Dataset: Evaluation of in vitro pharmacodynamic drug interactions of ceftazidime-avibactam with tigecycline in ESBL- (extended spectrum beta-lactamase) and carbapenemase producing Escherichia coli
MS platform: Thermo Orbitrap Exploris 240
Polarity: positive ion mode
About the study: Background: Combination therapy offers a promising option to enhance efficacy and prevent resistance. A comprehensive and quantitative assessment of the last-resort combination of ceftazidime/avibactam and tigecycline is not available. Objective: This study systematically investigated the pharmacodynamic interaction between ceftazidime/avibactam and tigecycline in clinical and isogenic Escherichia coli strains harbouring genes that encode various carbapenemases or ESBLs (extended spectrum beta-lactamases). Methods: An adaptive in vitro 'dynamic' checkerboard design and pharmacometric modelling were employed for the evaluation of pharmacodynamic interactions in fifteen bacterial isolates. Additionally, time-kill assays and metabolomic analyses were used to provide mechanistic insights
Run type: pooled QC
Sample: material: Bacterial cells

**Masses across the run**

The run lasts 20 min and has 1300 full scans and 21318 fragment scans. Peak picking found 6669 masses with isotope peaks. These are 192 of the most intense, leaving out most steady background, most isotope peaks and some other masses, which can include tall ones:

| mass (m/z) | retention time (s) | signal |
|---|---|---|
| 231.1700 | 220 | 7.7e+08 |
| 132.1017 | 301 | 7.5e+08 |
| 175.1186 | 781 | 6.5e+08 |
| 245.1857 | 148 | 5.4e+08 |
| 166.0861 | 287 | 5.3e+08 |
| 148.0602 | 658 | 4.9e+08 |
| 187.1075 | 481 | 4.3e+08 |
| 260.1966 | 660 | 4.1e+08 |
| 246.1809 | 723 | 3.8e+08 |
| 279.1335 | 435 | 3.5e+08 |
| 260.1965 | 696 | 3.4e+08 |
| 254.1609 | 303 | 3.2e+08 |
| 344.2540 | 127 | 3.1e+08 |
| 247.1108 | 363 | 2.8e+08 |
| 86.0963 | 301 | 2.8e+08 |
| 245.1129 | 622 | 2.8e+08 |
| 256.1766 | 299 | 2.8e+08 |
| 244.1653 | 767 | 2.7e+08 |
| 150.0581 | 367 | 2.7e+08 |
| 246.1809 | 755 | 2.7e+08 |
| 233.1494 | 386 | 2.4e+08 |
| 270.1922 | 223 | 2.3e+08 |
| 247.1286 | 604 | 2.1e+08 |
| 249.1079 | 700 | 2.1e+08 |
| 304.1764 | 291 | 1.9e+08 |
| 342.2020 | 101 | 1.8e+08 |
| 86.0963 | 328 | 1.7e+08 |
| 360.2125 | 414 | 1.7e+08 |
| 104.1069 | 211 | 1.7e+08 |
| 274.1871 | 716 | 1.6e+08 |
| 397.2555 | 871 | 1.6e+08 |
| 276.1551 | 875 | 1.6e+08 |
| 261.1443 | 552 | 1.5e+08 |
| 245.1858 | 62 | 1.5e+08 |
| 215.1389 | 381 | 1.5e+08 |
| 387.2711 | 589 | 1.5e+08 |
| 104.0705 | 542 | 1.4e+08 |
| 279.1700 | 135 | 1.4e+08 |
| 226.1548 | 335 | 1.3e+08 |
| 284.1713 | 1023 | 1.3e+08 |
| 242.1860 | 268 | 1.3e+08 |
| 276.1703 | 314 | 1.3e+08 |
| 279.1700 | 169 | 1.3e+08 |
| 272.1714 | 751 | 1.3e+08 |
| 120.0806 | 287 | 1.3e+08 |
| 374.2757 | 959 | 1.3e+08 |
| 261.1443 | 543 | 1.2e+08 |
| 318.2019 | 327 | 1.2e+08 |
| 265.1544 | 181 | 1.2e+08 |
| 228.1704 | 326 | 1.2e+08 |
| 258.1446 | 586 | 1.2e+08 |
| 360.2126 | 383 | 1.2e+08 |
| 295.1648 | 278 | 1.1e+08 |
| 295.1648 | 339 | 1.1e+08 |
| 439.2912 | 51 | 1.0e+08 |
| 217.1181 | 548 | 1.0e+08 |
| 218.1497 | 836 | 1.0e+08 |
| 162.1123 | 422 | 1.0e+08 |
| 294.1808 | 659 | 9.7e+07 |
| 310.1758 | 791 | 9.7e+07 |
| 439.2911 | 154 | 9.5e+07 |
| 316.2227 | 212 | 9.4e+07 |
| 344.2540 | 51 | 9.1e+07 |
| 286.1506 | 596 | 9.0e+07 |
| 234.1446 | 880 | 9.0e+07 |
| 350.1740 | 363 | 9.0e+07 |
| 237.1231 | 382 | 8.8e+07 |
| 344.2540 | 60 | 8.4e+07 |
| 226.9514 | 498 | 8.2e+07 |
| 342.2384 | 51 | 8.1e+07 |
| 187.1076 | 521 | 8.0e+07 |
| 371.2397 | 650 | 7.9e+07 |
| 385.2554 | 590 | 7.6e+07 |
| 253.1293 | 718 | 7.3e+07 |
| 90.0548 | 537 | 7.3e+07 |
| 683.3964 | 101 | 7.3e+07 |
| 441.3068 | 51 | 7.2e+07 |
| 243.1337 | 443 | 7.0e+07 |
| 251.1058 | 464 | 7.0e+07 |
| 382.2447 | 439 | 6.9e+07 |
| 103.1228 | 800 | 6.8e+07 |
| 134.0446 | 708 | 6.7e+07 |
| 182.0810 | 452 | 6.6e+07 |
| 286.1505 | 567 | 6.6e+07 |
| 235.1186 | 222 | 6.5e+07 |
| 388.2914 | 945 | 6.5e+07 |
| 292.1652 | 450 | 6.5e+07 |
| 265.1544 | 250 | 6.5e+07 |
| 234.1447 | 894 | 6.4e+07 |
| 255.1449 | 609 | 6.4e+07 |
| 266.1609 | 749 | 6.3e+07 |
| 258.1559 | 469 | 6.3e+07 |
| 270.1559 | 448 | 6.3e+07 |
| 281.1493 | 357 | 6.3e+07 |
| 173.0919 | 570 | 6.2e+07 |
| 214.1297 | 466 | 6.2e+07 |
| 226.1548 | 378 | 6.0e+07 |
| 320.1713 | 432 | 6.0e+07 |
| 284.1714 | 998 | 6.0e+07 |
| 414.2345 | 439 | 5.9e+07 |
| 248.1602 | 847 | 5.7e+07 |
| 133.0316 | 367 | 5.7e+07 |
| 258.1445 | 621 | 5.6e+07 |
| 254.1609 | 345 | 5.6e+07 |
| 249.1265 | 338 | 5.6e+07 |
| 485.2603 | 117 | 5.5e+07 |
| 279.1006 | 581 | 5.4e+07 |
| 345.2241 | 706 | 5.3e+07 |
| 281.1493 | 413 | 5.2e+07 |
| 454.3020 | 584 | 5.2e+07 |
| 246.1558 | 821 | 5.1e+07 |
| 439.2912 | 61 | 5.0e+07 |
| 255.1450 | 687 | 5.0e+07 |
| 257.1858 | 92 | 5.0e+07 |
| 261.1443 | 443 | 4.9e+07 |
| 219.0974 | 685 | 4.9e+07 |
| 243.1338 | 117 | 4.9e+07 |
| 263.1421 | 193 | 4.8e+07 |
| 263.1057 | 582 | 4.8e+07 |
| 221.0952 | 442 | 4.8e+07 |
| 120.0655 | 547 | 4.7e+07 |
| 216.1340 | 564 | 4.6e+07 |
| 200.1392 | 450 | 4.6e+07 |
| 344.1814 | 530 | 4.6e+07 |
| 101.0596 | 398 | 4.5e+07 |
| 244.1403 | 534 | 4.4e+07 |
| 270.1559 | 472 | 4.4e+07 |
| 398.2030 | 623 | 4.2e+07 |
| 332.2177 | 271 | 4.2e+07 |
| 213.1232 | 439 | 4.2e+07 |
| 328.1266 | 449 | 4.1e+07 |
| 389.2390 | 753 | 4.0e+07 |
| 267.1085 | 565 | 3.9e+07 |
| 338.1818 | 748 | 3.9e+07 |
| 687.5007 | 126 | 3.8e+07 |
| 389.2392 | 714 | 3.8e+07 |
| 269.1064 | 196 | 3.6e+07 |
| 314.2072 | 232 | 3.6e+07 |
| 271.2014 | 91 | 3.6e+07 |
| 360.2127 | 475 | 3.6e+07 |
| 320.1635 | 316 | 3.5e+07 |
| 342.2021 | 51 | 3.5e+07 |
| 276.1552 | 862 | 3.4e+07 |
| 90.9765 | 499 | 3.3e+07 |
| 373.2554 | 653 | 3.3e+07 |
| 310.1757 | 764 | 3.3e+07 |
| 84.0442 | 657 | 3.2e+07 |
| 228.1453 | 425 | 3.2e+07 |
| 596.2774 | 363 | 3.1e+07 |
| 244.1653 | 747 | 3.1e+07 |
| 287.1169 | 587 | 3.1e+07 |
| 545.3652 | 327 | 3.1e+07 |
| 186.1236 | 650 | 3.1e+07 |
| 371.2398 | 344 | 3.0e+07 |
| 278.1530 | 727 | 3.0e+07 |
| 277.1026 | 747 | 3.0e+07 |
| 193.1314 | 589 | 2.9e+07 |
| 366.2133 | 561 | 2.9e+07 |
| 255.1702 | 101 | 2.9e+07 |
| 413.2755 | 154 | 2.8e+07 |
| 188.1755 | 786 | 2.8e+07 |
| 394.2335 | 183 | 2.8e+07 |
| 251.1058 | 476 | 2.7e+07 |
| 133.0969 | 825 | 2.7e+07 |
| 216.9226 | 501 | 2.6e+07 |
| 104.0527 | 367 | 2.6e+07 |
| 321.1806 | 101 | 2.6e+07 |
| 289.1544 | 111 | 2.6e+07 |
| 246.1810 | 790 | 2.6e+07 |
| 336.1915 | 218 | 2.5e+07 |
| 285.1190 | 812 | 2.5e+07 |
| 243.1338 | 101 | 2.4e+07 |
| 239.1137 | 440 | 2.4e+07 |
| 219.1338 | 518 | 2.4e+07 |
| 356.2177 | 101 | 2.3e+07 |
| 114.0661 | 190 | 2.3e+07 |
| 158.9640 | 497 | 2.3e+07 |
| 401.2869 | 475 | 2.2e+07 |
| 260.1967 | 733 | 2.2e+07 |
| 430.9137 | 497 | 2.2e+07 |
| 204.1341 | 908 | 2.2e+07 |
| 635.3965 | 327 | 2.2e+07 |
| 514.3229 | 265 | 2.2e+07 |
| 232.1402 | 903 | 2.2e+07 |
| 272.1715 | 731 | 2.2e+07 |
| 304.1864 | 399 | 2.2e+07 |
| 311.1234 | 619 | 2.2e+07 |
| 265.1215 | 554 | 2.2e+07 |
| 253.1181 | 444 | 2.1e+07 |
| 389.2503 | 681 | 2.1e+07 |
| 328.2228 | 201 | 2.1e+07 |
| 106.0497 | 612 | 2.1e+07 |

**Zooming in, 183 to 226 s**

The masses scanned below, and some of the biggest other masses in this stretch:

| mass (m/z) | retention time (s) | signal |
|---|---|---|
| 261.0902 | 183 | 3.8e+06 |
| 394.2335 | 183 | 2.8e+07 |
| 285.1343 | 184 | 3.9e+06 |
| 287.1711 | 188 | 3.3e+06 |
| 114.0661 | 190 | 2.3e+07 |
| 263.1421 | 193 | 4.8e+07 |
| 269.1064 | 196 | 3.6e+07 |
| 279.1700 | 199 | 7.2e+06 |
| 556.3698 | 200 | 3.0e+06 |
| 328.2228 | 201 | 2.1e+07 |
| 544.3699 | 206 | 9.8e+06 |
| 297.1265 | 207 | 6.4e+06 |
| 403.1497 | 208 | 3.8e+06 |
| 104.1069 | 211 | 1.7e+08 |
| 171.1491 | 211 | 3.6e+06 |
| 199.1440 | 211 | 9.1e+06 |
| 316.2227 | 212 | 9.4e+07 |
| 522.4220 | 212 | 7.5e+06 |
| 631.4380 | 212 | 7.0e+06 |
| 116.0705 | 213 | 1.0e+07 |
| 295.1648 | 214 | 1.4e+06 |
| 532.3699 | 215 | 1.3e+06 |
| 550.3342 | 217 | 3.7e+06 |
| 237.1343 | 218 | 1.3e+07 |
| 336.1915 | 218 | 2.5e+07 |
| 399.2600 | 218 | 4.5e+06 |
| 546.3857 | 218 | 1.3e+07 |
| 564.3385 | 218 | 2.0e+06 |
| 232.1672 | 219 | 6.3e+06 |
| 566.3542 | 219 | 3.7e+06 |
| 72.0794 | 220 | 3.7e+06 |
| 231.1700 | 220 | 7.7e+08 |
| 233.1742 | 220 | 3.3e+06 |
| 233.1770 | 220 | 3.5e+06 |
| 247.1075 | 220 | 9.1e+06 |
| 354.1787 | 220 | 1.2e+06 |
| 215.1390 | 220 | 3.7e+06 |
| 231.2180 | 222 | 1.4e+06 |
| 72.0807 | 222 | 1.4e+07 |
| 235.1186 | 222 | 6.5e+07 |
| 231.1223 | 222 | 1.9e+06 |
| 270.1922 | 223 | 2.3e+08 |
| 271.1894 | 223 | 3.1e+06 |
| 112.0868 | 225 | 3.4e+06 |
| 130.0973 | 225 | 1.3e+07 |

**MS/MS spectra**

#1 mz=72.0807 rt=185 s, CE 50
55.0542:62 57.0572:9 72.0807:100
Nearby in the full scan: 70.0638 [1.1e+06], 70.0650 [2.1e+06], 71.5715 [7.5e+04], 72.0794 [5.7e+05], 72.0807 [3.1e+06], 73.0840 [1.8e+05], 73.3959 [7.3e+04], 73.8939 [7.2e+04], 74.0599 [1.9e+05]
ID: The ion is C4H10N+. (p = 1.00).
Annotated peaks: 72.0807 precursor | 55.0542 C4H7+ loss of NH3

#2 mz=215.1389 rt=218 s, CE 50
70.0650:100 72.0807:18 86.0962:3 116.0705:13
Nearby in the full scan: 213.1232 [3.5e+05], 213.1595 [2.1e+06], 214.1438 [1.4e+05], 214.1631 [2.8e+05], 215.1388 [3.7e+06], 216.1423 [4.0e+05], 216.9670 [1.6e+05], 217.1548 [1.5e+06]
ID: [M+H]+, C10H18N2O3, CC(C)C(NC(=O)C1CCCN1)C(=O)O, H-Pro-Val-OH [level 2].
Annotated peaks: 116.0705 C5H10NO2+ from *NC(C(=O)O)C(C)C | 86.0962 C5H12N+ | 72.0807 C4H10N+ valine immonium | 70.0650 C4H8N+ pyrrolinium (proline/pyrrolidine immonium)

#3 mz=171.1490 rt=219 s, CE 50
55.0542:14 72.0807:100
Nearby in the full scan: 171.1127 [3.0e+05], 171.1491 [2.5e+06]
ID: Likely formula C9H18N2O ([M+H]+, ion C9H19N2O+). (p = 0.91).
Ranked candidates for C9H18N2O [M+H]+: CC(C)C(N)C(=O)N1CCCC1: 0.37 | something else: 0.63
Annotated peaks: 72.0807 C4H10N+ loss of C5H9NO | 55.0542 C4H7+

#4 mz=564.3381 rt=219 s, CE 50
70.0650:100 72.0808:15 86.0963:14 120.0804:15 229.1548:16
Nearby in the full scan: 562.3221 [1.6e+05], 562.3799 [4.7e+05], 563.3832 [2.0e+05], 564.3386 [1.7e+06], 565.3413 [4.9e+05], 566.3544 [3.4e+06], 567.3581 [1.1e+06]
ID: Low-mass fragments fit 120.0804 C8H10N+, 86.0963 C5H12N+, 72.0808 C4H10N+, 70.0650 C4H8N+. Commonly read as 70.0650 (proline immonium), though other structures fit. Formula: undetermined. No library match.

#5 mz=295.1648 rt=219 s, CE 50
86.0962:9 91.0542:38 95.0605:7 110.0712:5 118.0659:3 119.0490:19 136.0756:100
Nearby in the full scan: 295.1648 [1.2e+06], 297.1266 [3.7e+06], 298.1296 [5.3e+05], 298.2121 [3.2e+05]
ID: Tentative: H-Tyr-Ile-OH (C15H22N2O4, [M+H]+), c1(CC(N)C(=O)NC(C(=O)O)C(C)CC)ccc(O)cc1, or a close isomer. The isomer H-Tyr-Leu-OH (CC(C)CC(NC(=O)C(N)Cc1ccc(O)cc1)C(=O)O) fits about as well.
Annotated peaks: 136.0756 C8H10NO+ | 119.0490 C8H7O+ | 91.0542 C7H7+ | 86.0962 C5H12N+

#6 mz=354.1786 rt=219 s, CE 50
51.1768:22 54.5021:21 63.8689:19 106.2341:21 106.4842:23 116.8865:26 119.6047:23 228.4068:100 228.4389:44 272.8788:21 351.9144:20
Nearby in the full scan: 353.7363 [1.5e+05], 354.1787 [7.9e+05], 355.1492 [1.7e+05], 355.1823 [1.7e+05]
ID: The ion is C15H29KN3O4+. Another ion of the same compound would help confirm this. Much of the strong signal is not assigned to this ion.

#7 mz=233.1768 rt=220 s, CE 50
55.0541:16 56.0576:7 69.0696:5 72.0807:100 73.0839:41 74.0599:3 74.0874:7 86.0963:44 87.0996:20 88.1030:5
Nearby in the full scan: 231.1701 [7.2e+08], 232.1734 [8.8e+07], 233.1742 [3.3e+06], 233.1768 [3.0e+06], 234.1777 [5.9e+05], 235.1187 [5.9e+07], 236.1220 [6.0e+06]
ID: [M+H]+ of C11H22N2O3; a weak lead is ValylIsoleucine, CCC(C)C(NC(=O)C(N)C(C)C)C(=O)O or something close to it. What was isolated is the M+2 isotope of that ion. (p = 0.51) The spectrum may be mixed.

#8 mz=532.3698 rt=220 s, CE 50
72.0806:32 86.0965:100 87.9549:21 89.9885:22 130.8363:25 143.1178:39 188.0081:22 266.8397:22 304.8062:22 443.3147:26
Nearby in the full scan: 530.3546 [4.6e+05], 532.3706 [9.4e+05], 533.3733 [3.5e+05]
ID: Low-mass fragments fit 143.1178 C7H15N2O+, 86.0965 C5H12N+, 72.0806 C4H10N+. Commonly read as 86.0965 (leucine or isoleucine immonium), though other structures fit. Formula: undetermined. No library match.

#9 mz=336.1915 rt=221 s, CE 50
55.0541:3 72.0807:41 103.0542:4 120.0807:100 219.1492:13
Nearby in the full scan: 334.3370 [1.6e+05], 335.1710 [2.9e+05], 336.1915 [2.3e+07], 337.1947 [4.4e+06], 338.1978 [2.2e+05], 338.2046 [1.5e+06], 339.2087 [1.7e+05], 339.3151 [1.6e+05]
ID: Likely formula C17H25N3O4 ([M+H]+, ion C17H26N3O4+). (p = 1.00).
Annotated peaks: 219.1492 C13H19N2O+ | 120.0807 C8H10N+ | 72.0807 C4H10N+

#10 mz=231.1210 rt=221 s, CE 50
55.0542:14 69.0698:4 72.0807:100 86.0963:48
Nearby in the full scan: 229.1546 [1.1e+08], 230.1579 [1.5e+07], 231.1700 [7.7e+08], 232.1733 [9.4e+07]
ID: Low-mass fragments fit 86.0963 C5H12N+, 72.0807 C4H10N+, 55.0542 C4H7+. Commonly read as 86.0963 (leucine or isoleucine immonium), though other structures fit. Formula: undetermined. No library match. The spectrum may be mixed.

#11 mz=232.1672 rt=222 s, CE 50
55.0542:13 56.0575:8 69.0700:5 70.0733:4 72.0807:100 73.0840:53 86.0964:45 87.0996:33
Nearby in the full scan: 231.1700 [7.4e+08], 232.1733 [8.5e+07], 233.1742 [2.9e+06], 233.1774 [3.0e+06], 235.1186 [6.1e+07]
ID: Low-mass fragments fit 86.0964 C5H12N+, 72.0807 C4H10N+, 55.0542 C4H7+. Commonly read as 86.0964 (leucine or isoleucine immonium), though other structures fit. Formula: undetermined. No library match. The spectrum may be mixed.

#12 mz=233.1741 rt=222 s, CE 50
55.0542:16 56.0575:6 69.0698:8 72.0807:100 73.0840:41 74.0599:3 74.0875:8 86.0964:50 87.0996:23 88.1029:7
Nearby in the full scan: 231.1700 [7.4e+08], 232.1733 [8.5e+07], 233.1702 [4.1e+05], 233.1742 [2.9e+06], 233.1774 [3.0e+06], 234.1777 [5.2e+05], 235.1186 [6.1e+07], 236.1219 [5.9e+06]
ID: Low-mass fragments fit 86.0964 C5H12N+, 72.0807 C4H10N+, 69.0698 C5H9+, 55.0542 C4H7+. Commonly read as 86.0964 (leucine or isoleucine immonium), though other structures fit. Formula: undetermined. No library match. The spectrum may be mixed.

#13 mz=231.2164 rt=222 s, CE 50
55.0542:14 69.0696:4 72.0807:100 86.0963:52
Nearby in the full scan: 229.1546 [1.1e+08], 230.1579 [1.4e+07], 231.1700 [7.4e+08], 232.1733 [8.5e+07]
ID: Low-mass fragments fit 86.0963 C5H12N+, 72.0807 C4H10N+. Commonly read as 86.0963 (leucine or isoleucine immonium), though other structures fit. Formula: undetermined. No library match. The spectrum may be mixed.

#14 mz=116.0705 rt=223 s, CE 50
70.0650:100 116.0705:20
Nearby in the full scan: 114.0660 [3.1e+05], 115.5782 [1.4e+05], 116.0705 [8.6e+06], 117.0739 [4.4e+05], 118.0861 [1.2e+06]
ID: Likely formula C5H9NO2 ([M+H]+, ion C5H10NO2+). This scan alone may not settle the call. (p = 0.74).
Ranked candidates for C5H9NO2 [M+H]+: Proline, O=C(O)C1CCCN1: 0.23 | something else: 0.77
Annotated peaks: 116.0705 precursor | 70.0650 C4H8N+ loss of CH2O2

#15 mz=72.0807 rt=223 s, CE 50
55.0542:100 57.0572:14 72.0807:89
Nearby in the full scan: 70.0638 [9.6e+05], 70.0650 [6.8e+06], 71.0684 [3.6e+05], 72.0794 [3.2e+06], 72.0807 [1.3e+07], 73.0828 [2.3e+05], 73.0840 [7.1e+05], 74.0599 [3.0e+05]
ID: The ion is C4H10N+. Possibly formed in the source. (p = 1.00).
Annotated peaks: 72.0807 precursor | 55.0542 C4H7+ loss of NH3

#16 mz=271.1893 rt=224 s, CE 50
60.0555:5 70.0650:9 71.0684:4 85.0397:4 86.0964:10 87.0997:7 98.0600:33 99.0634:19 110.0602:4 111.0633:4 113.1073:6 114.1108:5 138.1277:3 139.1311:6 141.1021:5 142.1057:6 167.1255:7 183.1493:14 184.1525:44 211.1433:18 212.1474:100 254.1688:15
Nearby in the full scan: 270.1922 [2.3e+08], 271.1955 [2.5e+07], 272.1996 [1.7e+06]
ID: Low-mass fragments fit 113.1073 C6H13N2+, 86.0964 C5H12N+, 70.0650 C4H8N+. Formula: undetermined. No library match. The spectrum may be mixed.

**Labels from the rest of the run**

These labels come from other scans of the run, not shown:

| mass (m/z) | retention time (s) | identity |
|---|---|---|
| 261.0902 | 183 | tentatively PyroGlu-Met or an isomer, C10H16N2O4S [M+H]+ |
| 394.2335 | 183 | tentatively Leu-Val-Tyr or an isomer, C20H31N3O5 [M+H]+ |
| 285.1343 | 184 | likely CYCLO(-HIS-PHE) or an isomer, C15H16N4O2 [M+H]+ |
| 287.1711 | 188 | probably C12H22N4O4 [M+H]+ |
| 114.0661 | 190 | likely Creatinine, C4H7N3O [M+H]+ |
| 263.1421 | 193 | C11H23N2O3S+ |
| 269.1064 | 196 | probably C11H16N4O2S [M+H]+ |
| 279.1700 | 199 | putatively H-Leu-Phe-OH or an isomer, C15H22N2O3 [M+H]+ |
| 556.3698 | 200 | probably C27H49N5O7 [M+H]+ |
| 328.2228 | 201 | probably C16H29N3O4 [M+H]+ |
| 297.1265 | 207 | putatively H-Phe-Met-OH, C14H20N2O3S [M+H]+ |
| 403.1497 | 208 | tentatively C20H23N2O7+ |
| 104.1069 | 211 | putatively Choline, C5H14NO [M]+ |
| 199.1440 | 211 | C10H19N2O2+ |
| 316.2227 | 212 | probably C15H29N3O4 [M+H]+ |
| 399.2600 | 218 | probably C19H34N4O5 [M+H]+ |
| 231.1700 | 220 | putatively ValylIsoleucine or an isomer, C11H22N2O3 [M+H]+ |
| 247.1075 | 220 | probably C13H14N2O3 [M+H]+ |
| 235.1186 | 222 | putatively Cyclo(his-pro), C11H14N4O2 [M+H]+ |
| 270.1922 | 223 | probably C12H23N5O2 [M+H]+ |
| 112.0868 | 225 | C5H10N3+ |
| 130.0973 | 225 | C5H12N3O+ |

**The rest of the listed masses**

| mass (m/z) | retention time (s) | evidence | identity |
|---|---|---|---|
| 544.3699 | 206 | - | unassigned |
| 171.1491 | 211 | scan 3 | probably C9H18N2O [M+H]+ |
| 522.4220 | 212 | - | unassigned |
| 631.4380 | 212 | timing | probably [2M+H]+ of the molecule that gives 316.2227 (C15H29N3O4) |
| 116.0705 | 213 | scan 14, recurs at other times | probably C5H9NO2 [M+H]+ (perhaps background, or a peak's tail) |
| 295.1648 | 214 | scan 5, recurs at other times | tentatively H-Tyr-Ile-OH or an isomer, C15H22N2O4 [M+H]+ (perhaps background, or a peak's tail) |
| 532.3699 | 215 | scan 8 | unassigned |
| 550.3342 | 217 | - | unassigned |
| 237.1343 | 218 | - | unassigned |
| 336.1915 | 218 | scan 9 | probably C17H25N3O4 [M+H]+ |
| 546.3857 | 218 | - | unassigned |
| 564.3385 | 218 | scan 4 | unassigned |
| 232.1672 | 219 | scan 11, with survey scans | probably an isotope peak of 231.1700 |
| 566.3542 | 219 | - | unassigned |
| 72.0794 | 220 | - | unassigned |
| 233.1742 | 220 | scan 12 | unassigned |
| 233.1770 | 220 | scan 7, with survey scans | probably an isotope peak of 231.1700 |
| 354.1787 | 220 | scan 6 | probably C15H29KN3O4+ (the spectrum may be mixed) |
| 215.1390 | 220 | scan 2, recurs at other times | putatively H-Pro-Val-OH, C10H18N2O3 [M+H]+ (perhaps background, or a peak's tail) |
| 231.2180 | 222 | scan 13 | unassigned |
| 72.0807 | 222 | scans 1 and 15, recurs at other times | C4H10N+ (perhaps background, or a peak's tail) |
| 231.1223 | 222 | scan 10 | unassigned |
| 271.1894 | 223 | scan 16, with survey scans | probably an isotope peak of 270.1922 |

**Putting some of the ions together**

- At 212 s, 2 masses probably come from one molecule, C15H29N3O4: 316.2227 [M+H]+ and 631.4380 [2M+H]+.